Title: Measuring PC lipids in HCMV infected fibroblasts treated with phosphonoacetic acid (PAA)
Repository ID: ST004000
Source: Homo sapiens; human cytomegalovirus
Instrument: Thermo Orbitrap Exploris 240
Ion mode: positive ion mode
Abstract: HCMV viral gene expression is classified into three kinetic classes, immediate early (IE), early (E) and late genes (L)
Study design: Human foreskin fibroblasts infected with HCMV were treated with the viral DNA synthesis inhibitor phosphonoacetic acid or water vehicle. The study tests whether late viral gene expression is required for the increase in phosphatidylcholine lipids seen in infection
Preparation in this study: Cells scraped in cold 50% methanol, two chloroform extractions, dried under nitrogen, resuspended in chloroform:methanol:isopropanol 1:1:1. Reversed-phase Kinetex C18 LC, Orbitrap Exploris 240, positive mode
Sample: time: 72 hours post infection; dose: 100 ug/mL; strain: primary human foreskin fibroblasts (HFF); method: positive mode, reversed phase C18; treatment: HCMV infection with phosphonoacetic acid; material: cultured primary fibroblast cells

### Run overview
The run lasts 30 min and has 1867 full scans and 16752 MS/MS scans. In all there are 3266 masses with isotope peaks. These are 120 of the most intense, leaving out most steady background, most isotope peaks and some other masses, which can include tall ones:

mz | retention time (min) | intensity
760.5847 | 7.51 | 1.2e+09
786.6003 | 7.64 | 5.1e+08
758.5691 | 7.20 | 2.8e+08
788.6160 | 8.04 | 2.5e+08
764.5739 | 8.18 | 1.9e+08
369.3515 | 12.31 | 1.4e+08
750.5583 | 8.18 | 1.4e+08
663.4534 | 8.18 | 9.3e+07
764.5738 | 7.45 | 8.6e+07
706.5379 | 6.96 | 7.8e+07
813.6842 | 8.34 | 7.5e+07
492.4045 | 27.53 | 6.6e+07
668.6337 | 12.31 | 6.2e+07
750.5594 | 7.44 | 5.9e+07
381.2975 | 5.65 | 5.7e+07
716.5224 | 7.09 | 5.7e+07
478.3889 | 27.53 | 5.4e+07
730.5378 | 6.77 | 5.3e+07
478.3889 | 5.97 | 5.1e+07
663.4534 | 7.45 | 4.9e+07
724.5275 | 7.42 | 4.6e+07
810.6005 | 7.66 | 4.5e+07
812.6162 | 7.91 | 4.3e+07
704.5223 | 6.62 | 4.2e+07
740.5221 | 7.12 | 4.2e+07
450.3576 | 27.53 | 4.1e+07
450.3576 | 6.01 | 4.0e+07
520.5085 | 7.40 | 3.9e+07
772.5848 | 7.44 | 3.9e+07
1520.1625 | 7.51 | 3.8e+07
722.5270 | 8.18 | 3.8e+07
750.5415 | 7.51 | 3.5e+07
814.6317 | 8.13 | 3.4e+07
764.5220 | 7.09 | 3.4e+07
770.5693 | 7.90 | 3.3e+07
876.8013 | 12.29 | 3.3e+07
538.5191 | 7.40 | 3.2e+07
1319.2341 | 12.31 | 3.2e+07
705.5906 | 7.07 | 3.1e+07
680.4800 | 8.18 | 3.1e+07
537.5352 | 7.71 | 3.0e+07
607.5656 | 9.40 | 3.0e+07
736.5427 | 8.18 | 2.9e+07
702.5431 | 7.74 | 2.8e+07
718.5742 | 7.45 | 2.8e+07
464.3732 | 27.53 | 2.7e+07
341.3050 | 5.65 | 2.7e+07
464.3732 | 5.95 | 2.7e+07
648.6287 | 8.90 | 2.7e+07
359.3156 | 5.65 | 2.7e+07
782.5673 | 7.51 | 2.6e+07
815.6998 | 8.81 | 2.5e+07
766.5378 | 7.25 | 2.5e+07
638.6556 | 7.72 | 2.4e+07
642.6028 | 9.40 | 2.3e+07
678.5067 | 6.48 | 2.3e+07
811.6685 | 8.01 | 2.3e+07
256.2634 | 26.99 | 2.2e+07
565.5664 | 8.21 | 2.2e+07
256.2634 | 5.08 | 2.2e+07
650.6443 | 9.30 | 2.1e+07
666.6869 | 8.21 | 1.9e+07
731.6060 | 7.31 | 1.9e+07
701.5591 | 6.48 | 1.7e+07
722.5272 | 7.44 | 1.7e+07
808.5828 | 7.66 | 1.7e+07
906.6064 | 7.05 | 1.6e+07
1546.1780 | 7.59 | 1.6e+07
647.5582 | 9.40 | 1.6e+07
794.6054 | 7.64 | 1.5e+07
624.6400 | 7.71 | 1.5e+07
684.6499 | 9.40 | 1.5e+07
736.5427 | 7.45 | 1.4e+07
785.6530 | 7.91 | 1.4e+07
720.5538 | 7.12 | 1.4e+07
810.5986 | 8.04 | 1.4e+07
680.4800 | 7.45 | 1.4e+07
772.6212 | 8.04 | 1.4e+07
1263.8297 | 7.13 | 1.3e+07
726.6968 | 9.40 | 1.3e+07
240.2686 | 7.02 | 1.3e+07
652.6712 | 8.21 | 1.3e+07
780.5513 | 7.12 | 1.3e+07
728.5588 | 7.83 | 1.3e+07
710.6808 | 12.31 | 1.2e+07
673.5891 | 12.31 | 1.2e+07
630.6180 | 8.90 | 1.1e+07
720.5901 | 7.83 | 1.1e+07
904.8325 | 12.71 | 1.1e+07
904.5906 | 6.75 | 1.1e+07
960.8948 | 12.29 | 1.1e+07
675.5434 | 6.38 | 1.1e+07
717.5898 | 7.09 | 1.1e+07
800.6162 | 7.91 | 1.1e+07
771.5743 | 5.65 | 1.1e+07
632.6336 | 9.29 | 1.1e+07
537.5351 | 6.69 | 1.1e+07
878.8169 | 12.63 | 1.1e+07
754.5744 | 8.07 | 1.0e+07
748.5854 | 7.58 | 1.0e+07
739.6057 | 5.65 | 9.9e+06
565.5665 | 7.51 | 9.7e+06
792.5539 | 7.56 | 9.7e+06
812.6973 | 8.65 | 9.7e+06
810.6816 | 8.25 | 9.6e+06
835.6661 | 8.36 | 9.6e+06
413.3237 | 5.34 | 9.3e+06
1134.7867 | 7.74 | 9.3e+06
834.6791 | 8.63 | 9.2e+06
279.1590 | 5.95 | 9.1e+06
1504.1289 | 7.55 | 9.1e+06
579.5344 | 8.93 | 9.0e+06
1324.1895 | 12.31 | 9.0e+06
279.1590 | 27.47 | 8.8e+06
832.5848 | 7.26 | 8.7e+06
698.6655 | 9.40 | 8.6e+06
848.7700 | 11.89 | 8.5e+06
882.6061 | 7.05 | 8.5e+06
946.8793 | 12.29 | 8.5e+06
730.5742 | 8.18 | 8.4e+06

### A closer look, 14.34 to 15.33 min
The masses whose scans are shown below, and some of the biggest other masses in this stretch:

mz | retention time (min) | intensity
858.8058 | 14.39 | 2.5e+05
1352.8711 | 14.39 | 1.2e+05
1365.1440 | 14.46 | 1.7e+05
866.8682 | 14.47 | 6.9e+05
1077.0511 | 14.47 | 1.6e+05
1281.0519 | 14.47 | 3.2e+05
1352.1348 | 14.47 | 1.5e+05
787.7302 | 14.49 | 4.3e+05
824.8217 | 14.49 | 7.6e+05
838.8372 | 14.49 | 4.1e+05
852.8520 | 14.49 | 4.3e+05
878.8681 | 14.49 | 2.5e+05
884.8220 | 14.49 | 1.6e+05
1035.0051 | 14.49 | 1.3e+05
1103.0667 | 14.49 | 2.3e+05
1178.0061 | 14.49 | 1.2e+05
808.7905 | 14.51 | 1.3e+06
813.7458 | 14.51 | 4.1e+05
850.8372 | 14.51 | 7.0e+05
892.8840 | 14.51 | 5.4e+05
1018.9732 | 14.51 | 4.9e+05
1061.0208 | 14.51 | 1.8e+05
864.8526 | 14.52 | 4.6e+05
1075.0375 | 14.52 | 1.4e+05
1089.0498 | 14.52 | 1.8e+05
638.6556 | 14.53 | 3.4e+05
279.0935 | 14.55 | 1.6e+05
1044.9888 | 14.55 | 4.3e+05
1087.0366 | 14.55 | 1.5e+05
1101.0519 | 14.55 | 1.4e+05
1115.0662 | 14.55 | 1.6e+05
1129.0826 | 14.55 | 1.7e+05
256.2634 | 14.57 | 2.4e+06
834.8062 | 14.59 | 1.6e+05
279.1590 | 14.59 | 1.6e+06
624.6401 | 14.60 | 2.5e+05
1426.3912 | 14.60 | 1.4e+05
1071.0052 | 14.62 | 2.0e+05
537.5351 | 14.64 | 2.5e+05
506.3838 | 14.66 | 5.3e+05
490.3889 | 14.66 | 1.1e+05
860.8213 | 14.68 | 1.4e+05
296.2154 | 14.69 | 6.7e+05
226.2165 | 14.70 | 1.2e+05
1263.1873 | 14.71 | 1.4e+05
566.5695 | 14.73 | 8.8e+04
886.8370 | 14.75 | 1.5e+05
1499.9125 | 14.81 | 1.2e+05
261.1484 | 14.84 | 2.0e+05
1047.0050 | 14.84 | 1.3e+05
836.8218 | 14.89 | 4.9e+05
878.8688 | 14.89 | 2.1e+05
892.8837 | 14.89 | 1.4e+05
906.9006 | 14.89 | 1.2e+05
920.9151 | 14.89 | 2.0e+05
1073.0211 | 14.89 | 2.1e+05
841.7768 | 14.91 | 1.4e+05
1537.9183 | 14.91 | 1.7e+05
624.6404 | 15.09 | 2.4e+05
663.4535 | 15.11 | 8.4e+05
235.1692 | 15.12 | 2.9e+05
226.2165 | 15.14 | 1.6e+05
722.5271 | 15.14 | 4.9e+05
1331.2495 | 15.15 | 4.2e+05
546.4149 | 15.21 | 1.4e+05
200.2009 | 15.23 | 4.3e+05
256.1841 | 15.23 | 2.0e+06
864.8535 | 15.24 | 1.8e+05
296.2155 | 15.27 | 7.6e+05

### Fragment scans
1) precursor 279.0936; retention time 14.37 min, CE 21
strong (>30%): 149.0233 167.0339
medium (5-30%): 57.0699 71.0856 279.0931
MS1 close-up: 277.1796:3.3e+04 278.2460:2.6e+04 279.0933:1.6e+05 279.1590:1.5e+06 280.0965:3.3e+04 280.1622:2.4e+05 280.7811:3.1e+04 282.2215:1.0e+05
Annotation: Not annotated. The spectrum may be mixed.

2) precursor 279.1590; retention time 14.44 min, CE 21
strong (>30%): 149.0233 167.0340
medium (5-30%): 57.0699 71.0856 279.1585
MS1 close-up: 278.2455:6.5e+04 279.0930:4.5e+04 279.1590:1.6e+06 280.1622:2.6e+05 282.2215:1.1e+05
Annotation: [M+H]+ of C16H22O4; best candidate, uncertain: MEHP, CCCCC(CC)COC(=O)c1ccccc1C(=O)O. (p = 0.67). Class: Benzene and substituted derivatives.
Peak formulas, by exact mass:
57.0699 C4H9+
71.0856 C5H11+
149.0233 C8H5O3+
167.0340 C8H7O4+
279.1585 precursor
Candidates for C16H22O4 [M+H]+, with the chance of each:
MEHP, CCCCC(CC)COC(=O)c1ccccc1C(=O)O (67%)
Octyl hydrogen phthalate, CCCCCCCCOC(=O)c1ccccc1C(=O)O (4%)
something else (29%)

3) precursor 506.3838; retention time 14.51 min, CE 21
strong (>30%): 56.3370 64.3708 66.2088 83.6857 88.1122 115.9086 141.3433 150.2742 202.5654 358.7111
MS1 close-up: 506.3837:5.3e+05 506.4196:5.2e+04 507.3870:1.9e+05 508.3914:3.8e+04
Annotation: Best ion formula, uncertain: C30H52NO5+. Some main peaks are unassigned, so the spectrum may be mixed.

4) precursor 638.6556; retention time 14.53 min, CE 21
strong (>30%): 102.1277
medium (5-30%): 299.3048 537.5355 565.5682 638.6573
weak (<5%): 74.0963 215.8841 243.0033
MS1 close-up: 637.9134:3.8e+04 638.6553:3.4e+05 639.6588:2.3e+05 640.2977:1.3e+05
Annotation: Formula candidates: C40H84N3O2+ 0.49.

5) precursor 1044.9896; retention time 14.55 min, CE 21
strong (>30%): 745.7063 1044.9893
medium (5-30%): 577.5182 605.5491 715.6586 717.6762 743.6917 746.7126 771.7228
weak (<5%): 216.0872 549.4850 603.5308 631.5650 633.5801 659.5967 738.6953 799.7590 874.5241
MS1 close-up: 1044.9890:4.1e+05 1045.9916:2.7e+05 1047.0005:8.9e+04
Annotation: Best ion formula, uncertain: C67H130NO6+.
Peak formulas, by exact mass:
216.0872 C9H14NO5+
577.5182 C37H69O4+
605.5491 C39H73O4+
631.5650 C41H75O4+
633.5801 C41H77O4+
659.5967 C43H79O4+
715.6586 C47H87O4+
717.6762 C47H89O4+
738.6953 C46H92NO5+
743.6917 C49H91O4+
745.7063 C49H93O4+
771.7228 C51H95O4+
1044.9893 precursor

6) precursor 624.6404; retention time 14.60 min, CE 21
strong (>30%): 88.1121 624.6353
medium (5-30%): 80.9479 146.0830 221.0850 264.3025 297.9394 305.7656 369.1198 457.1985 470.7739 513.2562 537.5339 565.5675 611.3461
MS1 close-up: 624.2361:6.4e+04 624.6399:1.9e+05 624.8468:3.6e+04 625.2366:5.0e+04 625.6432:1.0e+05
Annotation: Losses from the precursor: C3H9N to 565.5675. Formula candidates: C39H82N3O2+ 0.16.

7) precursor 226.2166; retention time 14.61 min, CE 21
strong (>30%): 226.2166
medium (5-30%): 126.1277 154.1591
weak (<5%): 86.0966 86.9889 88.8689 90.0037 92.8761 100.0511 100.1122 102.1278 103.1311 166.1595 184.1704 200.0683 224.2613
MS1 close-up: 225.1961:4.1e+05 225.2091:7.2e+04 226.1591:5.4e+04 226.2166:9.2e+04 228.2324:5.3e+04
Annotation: Best ion formula, uncertain: C14H28NO+. (p = 0.84).
Peak formulas, by exact mass:
86.0966 C5H12N+
100.1122 C6H14N+
102.1278 C6H16N+
126.1277 C8H16N+
154.1591 C10H20N+
166.1595 C11H20N+
184.1704 C11H22NO+
226.2166 precursor

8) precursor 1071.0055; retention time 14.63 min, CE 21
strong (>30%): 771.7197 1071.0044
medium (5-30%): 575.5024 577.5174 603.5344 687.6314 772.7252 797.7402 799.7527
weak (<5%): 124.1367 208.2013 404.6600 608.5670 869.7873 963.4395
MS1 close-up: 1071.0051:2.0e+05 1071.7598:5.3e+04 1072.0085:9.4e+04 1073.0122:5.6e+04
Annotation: The ion is C69H132NO6+.

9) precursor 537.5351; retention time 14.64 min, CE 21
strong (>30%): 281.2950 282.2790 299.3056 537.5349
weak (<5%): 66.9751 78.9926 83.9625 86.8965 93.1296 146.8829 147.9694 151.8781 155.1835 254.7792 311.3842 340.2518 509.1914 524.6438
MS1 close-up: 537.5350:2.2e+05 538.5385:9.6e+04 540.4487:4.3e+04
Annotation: [M+H]+ of C34H68N2O2; a weak lead is N-[2-(hexadecanoylamino)ethyl]hexadecanamide, CCCCCCCCCCCCCCCC(=O)NCCNC(=O)CCCCCCCCCCCCCCC or something close to it. (p = 0.63). Class: Fatty Acyls. This scan alone may not settle the call.
Peak formulas, by exact mass:
281.2950 C18H37N2+
282.2790 C18H36NO+
299.3056 C18H39N2O+
537.5349 precursor

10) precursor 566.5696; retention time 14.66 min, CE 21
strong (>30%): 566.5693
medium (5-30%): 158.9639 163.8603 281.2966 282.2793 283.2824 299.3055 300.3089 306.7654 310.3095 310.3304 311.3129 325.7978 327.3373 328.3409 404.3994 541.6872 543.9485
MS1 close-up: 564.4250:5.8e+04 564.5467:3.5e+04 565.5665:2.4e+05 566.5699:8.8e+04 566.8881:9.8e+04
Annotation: The ion is C36H73N2O2+. The selected precursor is its M+1 isotope peak. The spectrum may be mixed.

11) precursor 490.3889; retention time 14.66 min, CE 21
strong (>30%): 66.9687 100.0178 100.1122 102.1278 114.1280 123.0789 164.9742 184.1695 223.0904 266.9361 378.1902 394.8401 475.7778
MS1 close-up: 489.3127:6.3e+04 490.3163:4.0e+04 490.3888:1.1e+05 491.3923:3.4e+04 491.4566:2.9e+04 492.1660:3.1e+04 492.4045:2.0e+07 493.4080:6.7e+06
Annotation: The ion is C30H52NO4+. Some main peaks are unassigned, so the spectrum may be mixed.

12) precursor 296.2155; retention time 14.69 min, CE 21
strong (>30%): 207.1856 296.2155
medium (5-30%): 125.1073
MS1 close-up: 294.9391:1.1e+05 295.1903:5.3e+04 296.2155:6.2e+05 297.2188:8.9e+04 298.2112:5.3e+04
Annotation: Formula candidates: C16H30N3S+ 0.89. The first would be C16H29N3S as [M+H]+. Under C16H30N3S+: fragments: 207.1856 C13H23N2+, 125.1073 C7H13N2+.

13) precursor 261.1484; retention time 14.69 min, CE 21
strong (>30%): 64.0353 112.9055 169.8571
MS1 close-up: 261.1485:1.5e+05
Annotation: Best ion formula, uncertain: C16H21O3+. This scan alone may not settle the call.

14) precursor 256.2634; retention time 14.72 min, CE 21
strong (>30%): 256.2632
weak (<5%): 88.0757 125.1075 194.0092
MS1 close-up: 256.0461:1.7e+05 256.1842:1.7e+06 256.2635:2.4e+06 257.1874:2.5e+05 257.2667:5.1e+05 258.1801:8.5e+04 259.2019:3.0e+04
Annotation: The ion is C16H34NO+. May be an in-source fragment.

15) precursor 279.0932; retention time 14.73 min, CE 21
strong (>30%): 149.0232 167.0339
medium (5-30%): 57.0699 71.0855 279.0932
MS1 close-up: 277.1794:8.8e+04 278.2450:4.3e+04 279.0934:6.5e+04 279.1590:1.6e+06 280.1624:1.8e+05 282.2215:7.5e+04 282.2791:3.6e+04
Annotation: Not annotated. The spectrum may be mixed.

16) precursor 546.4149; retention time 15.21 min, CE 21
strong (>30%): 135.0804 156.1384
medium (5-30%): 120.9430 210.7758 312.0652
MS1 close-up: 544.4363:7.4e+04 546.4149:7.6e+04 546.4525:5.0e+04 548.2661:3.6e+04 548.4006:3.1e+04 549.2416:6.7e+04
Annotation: Best ion formula, uncertain: C33H56NO5+. (p = 0.63).
Peak formulas, by exact mass:
135.0804 C9H11O+
156.1384 C9H18NO+

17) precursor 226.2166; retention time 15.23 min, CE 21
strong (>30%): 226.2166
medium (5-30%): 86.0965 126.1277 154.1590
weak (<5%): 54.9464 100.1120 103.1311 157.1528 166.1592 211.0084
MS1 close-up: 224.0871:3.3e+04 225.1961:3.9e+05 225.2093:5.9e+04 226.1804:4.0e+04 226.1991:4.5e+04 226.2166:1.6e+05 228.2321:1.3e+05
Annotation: Best ion formula, uncertain: C14H28NO+. (p = 0.84).
Peak formulas, by exact mass:
86.0965 C5H12N+
100.1120 C6H14N+
126.1277 C8H16N+
154.1590 C10H20N+
166.1592 C11H20N+
226.2166 precursor

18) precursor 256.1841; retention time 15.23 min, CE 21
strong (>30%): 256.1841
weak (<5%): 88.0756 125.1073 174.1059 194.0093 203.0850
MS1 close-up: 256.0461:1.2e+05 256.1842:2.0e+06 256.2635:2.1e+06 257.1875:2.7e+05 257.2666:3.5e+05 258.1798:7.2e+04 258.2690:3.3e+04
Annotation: Unknown. The spectrum may be mixed.

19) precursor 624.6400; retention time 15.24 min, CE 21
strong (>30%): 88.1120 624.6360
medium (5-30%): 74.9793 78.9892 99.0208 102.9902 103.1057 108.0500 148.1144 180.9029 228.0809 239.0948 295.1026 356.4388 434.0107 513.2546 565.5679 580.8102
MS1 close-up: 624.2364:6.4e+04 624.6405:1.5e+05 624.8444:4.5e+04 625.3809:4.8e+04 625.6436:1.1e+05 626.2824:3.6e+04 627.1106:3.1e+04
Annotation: Formula candidates: C39H82N3O2+ 0.10.

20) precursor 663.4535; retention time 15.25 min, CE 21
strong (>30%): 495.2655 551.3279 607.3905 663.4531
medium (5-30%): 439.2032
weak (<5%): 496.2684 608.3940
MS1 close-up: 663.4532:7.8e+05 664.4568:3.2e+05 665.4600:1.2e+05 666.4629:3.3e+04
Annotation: Likely Tris(2,4-di-tert-butylphenyl)phosphate, CC(C)(C)c1ccc(OP(=O)(Oc2ccc(C(C)(C)C)cc2C(C)(C)C)Oc2ccc(C(C)(C)C)cc2C(C)(C)C)c(C(C)(C)C)c1 (C42H63O4P, [M+H]+). (p = 0.81). Class: Organic phosphoric acids and derivatives.
Peak formulas, by exact mass:
439.2032 C26H32O4P+
495.2655 C30H40O4P+
551.3279 C34H48O4P+
607.3905 C38H56O4P+
663.4531 precursor
Candidates for C42H63O4P [M+H]+, with the chance of each:
Tris(2,4-di-tert-butylphenyl)phosphate, CC(C)(C)c1ccc(OP(=O)(Oc2ccc(C(C)(C)C)cc2C(C)(C)C)Oc2ccc(C(C)(C)C)cc2C(C)(C)C)c(C(C)(C)C)c1 (81%)
something else (19%)

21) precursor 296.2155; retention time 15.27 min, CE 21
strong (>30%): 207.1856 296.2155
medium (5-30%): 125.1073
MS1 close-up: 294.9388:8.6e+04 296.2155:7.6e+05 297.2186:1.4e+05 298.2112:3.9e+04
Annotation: Best ion formula, uncertain: C16H30N3S+. This scan alone may not settle the call. (p = 0.82).
Peak formulas, by exact mass:
125.1073 C7H13N2+
207.1856 C13H23N2+
296.2155 precursor

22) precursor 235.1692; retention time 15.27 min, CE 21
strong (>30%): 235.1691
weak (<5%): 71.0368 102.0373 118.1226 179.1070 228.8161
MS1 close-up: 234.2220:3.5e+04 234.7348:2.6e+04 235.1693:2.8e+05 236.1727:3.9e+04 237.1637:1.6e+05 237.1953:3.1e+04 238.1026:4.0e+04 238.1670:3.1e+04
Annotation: Ion C15H23O2+, likely [M+H]+ of C15H22O2; structure open.

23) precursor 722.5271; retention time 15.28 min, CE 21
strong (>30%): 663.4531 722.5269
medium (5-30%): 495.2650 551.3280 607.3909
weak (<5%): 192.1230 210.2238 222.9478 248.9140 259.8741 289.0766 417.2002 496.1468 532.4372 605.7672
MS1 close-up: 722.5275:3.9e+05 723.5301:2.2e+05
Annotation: Losses from the precursor: C3H9N to 663.4531. Formula candidates: C45H73NO4P+ 0.38.

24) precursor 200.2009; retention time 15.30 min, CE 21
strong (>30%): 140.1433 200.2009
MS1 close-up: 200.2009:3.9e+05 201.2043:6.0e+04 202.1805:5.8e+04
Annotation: Ion C12H26NO+, likely [M+H]+ of C12H25NO; structure open. (p = 0.76).
Peak formulas, by exact mass:
140.1433 C9H18N+
200.2009 precursor

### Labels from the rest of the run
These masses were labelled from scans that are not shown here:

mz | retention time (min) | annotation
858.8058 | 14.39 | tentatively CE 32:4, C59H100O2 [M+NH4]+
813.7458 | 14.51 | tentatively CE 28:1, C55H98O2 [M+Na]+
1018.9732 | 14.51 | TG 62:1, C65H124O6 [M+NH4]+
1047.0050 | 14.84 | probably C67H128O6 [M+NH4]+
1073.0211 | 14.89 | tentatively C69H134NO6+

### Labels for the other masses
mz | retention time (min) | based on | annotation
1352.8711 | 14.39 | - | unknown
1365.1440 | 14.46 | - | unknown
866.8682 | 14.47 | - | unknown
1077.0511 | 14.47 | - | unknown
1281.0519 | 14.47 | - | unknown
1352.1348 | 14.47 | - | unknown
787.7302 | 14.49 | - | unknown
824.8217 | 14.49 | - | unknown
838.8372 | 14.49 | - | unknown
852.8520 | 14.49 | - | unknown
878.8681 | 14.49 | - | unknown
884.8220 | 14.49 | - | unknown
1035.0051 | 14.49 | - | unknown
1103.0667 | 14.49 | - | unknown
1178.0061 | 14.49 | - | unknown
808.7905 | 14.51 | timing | probably [M+NH4]+ of the molecule that gives 813.7458 (tentatively CE 28:1)
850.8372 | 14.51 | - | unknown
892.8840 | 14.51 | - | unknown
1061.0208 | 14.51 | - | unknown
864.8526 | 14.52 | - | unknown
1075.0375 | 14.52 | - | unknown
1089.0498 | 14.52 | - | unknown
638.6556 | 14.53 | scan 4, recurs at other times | unknown (perhaps background, or a peak's tail)
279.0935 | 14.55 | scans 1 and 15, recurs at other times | unknown (perhaps background, or a peak's tail)
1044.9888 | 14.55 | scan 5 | tentatively C67H130NO6+
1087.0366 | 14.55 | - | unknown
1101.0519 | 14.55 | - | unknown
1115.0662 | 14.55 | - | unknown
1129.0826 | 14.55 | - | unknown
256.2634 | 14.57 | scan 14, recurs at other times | probably C16H34NO+ (perhaps background, or a peak's tail)
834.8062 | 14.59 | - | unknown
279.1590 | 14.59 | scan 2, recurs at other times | tentatively MEHP, C16H22O4 [M+H]+, usually a lab contaminant (perhaps background, or a peak's tail)
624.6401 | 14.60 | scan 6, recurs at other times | unknown (perhaps background, or a peak's tail)
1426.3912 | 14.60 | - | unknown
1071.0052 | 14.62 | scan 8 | probably C69H132NO6+
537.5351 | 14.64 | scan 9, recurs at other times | tentatively N-[2-(hexadecanoylamino)ethyl]hexadecanamide or an isomer, C34H68N2O2 [M+H]+, usually a lab contaminant (perhaps background, or a peak's tail)
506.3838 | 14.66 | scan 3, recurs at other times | tentatively C30H52NO5+ (the spectrum may be mixed) (perhaps background, or a peak's tail)
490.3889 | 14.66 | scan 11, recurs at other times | probably C30H52NO4+ (the spectrum may be mixed) (perhaps background, or a peak's tail)
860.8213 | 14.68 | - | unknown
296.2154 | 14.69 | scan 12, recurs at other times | unknown (perhaps background, or a peak's tail)
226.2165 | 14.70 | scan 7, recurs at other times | tentatively C14H28NO+ (perhaps background, or a peak's tail)
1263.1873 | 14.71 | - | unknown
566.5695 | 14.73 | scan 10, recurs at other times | perhaps an isotope peak of C36H73N2O2+ (perhaps background, or a peak's tail)
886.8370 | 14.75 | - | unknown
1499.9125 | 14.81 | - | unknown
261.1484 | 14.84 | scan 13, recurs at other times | tentatively C16H21O3+ (perhaps background, or a peak's tail)
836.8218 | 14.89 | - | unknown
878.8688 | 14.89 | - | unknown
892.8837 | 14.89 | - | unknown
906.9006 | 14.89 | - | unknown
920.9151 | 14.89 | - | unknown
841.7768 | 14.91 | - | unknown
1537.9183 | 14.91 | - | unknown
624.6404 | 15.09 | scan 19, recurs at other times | unknown (perhaps background, or a peak's tail)
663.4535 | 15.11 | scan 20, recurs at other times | likely Tris(2,4-di-tert-butylphenyl)phosphate, C42H63O4P [M+H]+, usually a lab contaminant (perhaps background, or a peak's tail)
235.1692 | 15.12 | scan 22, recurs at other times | probably C15H22O2 [M+H]+ (perhaps background, or a peak's tail)
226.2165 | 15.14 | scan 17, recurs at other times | tentatively C14H28NO+ (perhaps background, or a peak's tail)
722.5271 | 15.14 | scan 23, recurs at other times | unknown (perhaps background, or a peak's tail)
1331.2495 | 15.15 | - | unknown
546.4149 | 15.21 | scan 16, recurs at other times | tentatively C33H56NO5+ (perhaps background, or a peak's tail)
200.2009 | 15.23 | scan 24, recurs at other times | probably C12H25NO [M+H]+ (perhaps background, or a peak's tail)
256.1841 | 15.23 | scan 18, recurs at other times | unknown (perhaps background, or a peak's tail)
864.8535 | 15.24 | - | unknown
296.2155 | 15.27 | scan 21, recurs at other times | tentatively C16H30N3S+ (perhaps background, or a peak's tail)

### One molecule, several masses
- At 14.51 min, 2 masses probably come from one molecule, tentatively CE 28:1 (C55H98O2): 813.7458 [M+Na]+ and 808.7905 [M+NH4]+.